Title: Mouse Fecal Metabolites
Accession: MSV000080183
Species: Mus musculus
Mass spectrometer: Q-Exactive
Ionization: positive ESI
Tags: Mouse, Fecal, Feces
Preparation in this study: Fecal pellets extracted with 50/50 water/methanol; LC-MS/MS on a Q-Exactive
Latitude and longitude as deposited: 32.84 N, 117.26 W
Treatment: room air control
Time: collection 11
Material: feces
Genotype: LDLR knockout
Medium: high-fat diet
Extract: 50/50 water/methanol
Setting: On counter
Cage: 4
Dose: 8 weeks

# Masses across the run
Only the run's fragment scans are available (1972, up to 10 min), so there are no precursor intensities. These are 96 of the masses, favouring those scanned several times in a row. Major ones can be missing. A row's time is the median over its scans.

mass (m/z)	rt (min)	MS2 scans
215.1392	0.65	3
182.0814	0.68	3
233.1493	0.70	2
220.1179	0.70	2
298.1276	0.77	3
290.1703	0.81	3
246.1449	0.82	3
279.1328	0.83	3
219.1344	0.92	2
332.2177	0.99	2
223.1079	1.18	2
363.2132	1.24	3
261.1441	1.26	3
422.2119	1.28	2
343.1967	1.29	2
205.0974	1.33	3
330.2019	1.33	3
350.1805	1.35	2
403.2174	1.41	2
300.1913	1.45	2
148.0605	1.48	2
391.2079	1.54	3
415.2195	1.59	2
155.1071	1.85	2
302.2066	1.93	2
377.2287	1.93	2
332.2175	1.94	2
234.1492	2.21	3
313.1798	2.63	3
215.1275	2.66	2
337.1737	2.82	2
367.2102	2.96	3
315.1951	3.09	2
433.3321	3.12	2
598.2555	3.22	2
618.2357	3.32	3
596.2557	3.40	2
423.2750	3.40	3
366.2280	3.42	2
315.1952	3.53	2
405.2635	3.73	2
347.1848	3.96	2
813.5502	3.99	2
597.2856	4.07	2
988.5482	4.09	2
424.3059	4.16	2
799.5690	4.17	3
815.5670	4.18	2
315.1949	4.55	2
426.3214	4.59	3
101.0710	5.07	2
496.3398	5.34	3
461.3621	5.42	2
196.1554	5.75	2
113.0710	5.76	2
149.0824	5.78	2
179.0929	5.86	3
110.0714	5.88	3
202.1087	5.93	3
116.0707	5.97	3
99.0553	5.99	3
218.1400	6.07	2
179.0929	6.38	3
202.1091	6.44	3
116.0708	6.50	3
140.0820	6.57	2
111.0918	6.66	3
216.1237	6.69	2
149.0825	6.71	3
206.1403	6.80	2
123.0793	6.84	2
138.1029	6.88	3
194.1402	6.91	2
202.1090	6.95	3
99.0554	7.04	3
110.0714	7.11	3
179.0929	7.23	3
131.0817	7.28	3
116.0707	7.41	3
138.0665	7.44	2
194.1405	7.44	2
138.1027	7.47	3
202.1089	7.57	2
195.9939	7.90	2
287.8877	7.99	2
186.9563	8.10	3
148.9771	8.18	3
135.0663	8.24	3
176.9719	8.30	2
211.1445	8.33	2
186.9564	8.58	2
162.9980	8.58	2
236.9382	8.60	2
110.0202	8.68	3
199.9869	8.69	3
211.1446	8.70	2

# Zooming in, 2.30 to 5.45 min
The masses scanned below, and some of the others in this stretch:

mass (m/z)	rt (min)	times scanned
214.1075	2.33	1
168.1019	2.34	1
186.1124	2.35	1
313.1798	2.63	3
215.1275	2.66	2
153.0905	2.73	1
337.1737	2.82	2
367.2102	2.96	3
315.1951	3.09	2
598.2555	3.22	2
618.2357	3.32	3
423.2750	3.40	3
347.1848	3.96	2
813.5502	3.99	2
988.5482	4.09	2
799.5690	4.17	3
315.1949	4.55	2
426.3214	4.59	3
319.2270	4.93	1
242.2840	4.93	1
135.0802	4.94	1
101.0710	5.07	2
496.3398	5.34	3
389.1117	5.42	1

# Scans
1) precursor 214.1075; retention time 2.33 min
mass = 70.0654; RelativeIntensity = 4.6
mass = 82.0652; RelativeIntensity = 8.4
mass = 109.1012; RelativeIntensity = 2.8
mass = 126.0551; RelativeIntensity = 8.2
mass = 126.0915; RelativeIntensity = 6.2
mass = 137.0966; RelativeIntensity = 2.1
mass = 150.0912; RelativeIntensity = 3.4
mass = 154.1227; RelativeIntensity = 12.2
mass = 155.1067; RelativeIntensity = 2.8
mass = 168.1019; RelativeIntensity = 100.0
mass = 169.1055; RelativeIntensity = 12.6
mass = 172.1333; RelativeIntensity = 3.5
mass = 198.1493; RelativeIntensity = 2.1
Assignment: Likely formula C10H15NO4 ([M+H]+, ion C10H16NO4+). Estimated probability 0.98.
Peak assignments:
- 70.0654: C4H8N+
- 82.0652: C5H8N+
- 126.0551: C6H8NO2+ (C4H8O2 lost)
- 126.0915: C7H12NO+ (C3H4O3 lost)
- 168.1019: C9H14NO2+ (CH2O2 lost)
Chance of each structure for C10H15NO4 [M+H]+:
- kainic acid, C=C(C)C1CNC(C(=O)O)C1CC(=O)O, p=0.07
- 2-(2,5-dihydroxypyrrol-1-yl)-4-methylpentanoic acid, CC(C)CC(C(=O)O)n1c(O)ccc1O, p=0.07
- CC1(C)OC(=O)CC2C(C(=O)O)NCC21, p=0.05
- 4-methyl-2-(prop-2-ynoxycarbonylamino)pentanoic acid, C#CCOC(=O)NC(CC(C)C)C(=O)O, p=0.03
- something else, p=0.78

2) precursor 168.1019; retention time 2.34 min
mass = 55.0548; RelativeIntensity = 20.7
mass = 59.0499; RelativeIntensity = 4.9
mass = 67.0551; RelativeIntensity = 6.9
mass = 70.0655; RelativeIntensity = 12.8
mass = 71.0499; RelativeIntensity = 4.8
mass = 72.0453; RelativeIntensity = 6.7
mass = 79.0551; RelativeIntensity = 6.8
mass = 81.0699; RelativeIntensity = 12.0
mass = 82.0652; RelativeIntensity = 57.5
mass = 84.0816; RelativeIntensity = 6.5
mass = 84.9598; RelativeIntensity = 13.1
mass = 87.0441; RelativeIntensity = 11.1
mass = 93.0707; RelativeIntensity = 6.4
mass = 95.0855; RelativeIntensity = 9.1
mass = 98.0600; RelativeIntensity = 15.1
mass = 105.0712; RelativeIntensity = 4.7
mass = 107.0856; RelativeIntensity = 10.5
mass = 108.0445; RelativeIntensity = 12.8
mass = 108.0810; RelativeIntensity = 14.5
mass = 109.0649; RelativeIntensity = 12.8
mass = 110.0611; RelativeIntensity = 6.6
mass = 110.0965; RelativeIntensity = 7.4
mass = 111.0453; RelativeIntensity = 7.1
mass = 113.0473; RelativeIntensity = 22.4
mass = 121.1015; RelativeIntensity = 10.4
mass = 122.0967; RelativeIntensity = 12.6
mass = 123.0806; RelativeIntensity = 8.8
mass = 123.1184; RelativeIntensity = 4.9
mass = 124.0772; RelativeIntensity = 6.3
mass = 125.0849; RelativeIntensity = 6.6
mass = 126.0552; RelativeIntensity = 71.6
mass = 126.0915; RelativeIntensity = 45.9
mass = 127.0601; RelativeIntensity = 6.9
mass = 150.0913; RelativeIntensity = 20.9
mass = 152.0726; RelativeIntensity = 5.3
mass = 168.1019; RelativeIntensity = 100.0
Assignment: Ion formula C9H14NO2+; adduct and structure open. Estimated probability 0.92.
Peak assignments:
- 55.0548: C4H7+
- 59.0499: C3H7O+
- 67.0551: C5H7+
- 70.0655: C4H8N+ (C5H6O2 lost)
- 71.0499: C4H7O+ (C5H7NO lost)
- 72.0453: C3H6NO+ (C6H8O lost)
- 79.0551: C6H7+ (C3H7NO2 lost)
- 81.0699: C6H9+ (C3H5NO2 lost)
- 82.0652: C5H8N+ (C4H6O2 lost)
- 84.0816: C5H10N+ (C4H4O2 lost)
- 87.0441: C4H7O2+ (C5H7N lost)
- 93.0707: C7H9+ (C2H5NO2 lost)
- 95.0855: C7H11+ (C2H3NO2 lost)
- 98.0600: C5H8NO+ (C4H6O lost)
- 107.0856: C8H11+ (CH3NO2 lost)
- 108.0445: C6H6NO+ (C3H8O lost)
- 108.0810: C7H10N+ (C2H4O2 lost)
- 109.0649: C7H9O+ (C2H5NO lost)
- 110.0611: C6H8NO+ (C3H6O lost)
- 110.0965: C7H12N+ (C2H2O2 lost)
- 122.0967: C8H12N+ (CH2O2 lost)
- 123.0806: C8H11O+ (CH3NO lost)
- 126.0552: C6H8NO2+ (C3H6 lost)
- 126.0915: C7H12NO+ (C2H2O lost)
- 150.0913: C9H12NO+ (H2O lost)
- 168.1019: precursor

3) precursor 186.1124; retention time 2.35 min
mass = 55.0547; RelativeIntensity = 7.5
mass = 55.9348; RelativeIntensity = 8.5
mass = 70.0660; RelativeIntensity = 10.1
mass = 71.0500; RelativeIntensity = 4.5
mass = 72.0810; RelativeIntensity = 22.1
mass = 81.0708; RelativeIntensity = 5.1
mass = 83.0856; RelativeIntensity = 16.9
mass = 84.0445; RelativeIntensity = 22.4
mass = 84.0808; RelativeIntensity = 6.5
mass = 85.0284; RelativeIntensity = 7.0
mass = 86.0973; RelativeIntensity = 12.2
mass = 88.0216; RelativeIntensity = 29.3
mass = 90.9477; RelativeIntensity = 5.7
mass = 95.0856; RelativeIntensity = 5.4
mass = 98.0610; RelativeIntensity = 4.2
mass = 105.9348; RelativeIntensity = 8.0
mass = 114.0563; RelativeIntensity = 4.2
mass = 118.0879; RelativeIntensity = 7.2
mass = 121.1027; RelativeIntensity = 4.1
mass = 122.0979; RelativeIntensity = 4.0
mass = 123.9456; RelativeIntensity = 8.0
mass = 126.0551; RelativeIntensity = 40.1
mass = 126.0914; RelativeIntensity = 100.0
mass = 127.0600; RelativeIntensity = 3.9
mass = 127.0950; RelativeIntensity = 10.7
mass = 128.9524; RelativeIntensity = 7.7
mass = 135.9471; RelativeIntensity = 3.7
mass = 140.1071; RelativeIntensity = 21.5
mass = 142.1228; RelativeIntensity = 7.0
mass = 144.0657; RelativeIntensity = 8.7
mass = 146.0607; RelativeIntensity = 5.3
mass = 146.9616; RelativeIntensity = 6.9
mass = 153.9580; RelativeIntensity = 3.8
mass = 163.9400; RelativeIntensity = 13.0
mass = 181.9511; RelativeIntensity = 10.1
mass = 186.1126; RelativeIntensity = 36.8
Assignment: Ion formula C9H16NO3+; adduct and structure open. Estimated probability 0.91.
Peak assignments:
- 55.0547: C4H7+
- 70.0660: C4H8N+
- 71.0500: C4H7O+
- 72.0810: C4H10N+
- 81.0708: C6H9+
- 83.0856: C6H11+
- 84.0445: C4H6NO+
- 84.0808: C5H10N+
- 85.0284: C4H5O2+
- 86.0973: C5H12N+
- 95.0856: C7H11+ (C2H5NO3 lost)
- 98.0610: C5H8NO+ (C4H8O2 lost)
- 126.0551: C6H8NO2+ (C3H8O lost)
- 126.0914: C7H12NO+ (C2H4O2 lost)
- 140.1071: C8H14NO+ (CH2O2 lost)
- 142.1228: C8H16NO+ (CO2 lost)
- 144.0657: C6H10NO3+ (C3H6 lost)
- 186.1126: precursor

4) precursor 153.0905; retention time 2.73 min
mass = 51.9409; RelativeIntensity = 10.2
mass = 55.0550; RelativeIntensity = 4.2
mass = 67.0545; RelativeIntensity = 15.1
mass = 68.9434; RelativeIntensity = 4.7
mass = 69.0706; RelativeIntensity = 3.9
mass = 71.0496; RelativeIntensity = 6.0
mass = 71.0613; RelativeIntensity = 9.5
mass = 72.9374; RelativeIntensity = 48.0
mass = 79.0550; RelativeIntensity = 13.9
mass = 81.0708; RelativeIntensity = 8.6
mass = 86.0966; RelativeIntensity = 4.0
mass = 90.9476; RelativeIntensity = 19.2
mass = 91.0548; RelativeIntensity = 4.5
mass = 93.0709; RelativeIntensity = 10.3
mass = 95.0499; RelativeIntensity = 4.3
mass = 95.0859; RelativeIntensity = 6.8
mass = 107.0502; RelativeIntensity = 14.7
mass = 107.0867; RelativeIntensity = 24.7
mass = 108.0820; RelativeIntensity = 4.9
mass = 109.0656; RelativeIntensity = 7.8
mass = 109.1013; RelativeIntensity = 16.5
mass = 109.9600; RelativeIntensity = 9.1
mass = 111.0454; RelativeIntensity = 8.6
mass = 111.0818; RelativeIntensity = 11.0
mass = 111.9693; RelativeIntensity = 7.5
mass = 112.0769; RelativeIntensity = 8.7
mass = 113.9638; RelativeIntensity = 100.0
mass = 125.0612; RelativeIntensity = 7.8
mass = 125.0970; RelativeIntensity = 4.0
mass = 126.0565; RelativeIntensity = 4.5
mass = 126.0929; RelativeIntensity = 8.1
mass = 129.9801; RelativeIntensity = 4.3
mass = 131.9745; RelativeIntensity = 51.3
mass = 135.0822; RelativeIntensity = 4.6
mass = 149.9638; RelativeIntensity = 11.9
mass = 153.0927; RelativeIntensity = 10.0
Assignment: Ion formula C9H13O2+; adduct and structure open. A better scan would help confirm this. Much of the strong signal is not assigned to this ion.

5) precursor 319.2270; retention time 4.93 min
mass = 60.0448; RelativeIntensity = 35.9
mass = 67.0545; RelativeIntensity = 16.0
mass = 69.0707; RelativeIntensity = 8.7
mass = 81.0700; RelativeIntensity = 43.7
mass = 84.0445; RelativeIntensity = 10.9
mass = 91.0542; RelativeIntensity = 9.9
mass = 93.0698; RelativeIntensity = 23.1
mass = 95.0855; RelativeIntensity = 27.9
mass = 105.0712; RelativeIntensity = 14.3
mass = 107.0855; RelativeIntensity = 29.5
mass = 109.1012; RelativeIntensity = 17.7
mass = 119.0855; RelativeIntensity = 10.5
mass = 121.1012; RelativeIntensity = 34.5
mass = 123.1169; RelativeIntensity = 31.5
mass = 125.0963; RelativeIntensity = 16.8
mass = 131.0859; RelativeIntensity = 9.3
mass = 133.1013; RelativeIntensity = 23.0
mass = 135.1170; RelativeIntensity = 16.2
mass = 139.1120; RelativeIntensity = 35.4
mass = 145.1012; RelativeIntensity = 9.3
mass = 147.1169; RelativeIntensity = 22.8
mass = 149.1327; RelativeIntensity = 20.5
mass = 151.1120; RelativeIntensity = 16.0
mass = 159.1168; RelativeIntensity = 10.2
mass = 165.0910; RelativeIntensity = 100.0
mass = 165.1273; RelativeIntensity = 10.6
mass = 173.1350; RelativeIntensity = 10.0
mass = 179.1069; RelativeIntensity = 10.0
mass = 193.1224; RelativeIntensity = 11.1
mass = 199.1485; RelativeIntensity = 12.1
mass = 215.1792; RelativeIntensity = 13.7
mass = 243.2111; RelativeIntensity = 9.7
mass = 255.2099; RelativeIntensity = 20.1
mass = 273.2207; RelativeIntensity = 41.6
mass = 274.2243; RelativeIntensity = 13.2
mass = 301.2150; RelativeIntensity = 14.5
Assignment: Ion formula C20H31O3+; adduct and structure open. Estimated probability 1.00.
Peak assignments:
- 67.0545: C5H7+
- 69.0707: C5H9+
- 81.0700: C6H9+
- 91.0542: C7H7+
- 93.0698: C7H9+
- 95.0855: C7H11+
- 107.0855: C8H11+
- 109.1012: C8H13+
- 119.0855: C9H11+
- 121.1012: C9H13+
- 123.1169: C9H15+
- 125.0963: C8H13O+
- 131.0859: C10H11+
- 133.1013: C10H13+
- 135.1170: C10H15+
- 139.1120: C9H15O+
- 145.1012: C11H13+
- 147.1169: C11H15+
- 149.1327: C11H17+
- 151.1120: C10H15O+
- 159.1168: C12H15+
- 165.0910: C10H13O2+
- 165.1273: C11H17O+
- 179.1069: C11H15O2+
- 193.1224: C12H17O2+
- 199.1485: C15H19+
- 215.1792: C16H23+
- 243.2111: C18H27+ (C2H4O3 lost)
- 255.2099: C19H27+ (CH2O2 + H2O lost)
- 273.2207: C19H29O+ (CH2O2 lost)
- 301.2150: C20H29O2+ (H2O lost)
Chance of each structure:
- Isosteviol, CC12CCC3C(CCC4C(C)(C(=O)O)CCCC34C)(CC1=O)C2 as [M+H]+, p=0.11
- Steviol, C=C1CC23CCC4C(C)(C(=O)O)CCCC4(C)C2CCC1(O)C3 as [M+H]+, p=0.10
- C=C1CCC2C(C)(C(=O)O)CCCC2(C)C1CCC(=CCO)CO as [M+H-H2O]+, p=0.09
- C=C1CCC2C(C)(C(=O)O)CCCC2(C)C1CCC1=CCOC1 as [M+H]+, p=0.04
- CC1(C=CO)CCC2C(=CCC3C(C)(C(=O)O)CCCC23C)C1 as [M+H]+, p=0.03
- something else, p=0.63

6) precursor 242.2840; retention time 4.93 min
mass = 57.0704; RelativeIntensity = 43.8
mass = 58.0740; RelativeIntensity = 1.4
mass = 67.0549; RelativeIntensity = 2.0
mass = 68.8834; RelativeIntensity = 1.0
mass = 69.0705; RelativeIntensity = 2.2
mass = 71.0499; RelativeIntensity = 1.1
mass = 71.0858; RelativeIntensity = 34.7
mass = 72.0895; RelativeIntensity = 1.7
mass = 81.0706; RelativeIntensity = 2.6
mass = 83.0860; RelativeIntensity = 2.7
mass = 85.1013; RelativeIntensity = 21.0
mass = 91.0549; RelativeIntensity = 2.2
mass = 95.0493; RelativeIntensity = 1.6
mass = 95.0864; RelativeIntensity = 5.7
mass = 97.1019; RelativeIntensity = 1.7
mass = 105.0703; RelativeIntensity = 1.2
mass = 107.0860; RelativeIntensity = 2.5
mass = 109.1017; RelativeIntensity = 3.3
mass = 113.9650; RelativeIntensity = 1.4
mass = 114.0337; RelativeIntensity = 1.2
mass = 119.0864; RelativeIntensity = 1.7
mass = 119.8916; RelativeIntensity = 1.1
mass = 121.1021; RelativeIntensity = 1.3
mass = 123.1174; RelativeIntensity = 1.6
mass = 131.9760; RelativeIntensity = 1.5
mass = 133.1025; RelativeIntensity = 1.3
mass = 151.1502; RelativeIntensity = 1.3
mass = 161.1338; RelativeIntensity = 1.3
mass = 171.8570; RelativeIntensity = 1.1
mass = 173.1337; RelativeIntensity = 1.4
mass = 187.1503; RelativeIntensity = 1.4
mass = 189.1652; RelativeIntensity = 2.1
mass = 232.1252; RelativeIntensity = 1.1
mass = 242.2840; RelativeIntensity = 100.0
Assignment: Ion formula C16H36N+; adduct and structure open. Estimated probability 1.00.
Peak assignments:
- 57.0704: C4H9+
- 69.0705: C5H9+
- 71.0858: C5H11+
- 83.0860: C6H11+
- 85.1013: C6H13+
- 242.2840: precursor

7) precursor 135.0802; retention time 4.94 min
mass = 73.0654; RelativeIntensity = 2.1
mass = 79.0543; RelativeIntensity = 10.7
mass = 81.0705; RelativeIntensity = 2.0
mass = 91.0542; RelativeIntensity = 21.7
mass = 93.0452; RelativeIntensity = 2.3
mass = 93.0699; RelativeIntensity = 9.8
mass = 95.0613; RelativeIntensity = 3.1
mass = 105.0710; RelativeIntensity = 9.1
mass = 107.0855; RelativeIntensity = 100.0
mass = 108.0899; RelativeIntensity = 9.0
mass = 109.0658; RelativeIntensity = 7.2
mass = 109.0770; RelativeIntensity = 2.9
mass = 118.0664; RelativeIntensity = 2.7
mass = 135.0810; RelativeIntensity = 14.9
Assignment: Ion formula C9H11O+; adduct and structure open. Estimated probability 1.00. Likely class: Benzene and substituted derivatives. Possibly formed in the source.
Peak assignments:
- 79.0543: C6H7+ (C3H4O lost)
- 91.0542: C7H7+ (C2H4O lost)
- 93.0699: C7H9+ (C2H2O lost)
- 105.0710: C8H9+ (CH2O lost)
- 107.0855: C8H11+ (CO lost)
- 109.0658: C7H9O+ (C2H2 lost)
- 135.0810: precursor

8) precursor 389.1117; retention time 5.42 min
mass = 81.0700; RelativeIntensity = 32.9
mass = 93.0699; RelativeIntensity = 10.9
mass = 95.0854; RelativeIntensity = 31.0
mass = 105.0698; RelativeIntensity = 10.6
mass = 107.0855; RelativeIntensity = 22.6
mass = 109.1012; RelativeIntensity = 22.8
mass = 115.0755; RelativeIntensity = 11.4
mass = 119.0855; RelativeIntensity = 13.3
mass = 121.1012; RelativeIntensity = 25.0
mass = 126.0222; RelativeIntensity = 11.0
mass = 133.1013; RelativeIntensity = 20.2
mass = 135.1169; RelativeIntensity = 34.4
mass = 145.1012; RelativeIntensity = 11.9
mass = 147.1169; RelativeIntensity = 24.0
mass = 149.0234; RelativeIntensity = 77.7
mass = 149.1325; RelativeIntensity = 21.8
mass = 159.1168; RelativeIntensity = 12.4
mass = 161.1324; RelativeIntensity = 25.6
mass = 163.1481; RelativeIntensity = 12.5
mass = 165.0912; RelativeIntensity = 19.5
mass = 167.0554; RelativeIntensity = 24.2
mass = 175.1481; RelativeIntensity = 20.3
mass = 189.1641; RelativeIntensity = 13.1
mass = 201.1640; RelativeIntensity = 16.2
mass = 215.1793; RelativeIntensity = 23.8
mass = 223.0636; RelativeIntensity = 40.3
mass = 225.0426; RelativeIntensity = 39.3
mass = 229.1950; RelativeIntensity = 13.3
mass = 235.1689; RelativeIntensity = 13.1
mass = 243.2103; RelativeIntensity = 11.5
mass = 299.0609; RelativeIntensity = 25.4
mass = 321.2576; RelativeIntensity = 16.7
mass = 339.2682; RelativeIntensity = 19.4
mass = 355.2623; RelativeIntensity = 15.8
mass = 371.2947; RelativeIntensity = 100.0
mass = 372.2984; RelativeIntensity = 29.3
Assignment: Small ions: 163.1481 C12H19+, 161.1324 C12H17+, 159.1168 C12H15+, 149.1325 C11H17+, 147.1169 C11H15+, 145.1012 C11H13+, 135.1169 C10H15+, 133.1013 C10H13+, 121.1012 C9H13+, 119.0855 C9H11+, 109.1012 C8H13+, 107.0855 C8H11+, 105.0698 C8H9+, 95.0854 C7H11+, 93.0699 C7H9+, 81.0700 C6H9+.

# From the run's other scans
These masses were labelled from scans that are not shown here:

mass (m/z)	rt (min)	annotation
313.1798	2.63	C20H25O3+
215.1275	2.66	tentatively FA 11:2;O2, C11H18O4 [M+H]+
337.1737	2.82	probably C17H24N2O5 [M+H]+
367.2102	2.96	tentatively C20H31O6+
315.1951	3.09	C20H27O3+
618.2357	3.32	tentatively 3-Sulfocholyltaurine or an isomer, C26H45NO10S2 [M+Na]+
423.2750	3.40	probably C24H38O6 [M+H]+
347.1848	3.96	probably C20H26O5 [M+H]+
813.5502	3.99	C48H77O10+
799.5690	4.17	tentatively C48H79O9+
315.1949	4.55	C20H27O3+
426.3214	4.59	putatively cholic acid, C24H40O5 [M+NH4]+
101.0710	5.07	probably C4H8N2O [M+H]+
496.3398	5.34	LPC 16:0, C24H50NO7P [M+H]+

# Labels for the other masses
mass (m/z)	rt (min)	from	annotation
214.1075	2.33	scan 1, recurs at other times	probably C10H15NO4 [M+H]+ (perhaps background, or a peak's tail)
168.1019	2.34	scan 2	C9H14NO2+
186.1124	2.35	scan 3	C9H16NO3+
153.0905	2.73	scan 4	probably C9H13O2+ (the spectrum may be mixed)
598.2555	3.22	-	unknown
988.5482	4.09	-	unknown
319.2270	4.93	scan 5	C20H31O3+
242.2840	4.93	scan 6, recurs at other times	C16H36N+ (perhaps background, or a peak's tail)
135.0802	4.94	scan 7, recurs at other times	C9H11O+ (perhaps background, or a peak's tail)
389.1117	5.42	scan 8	unknown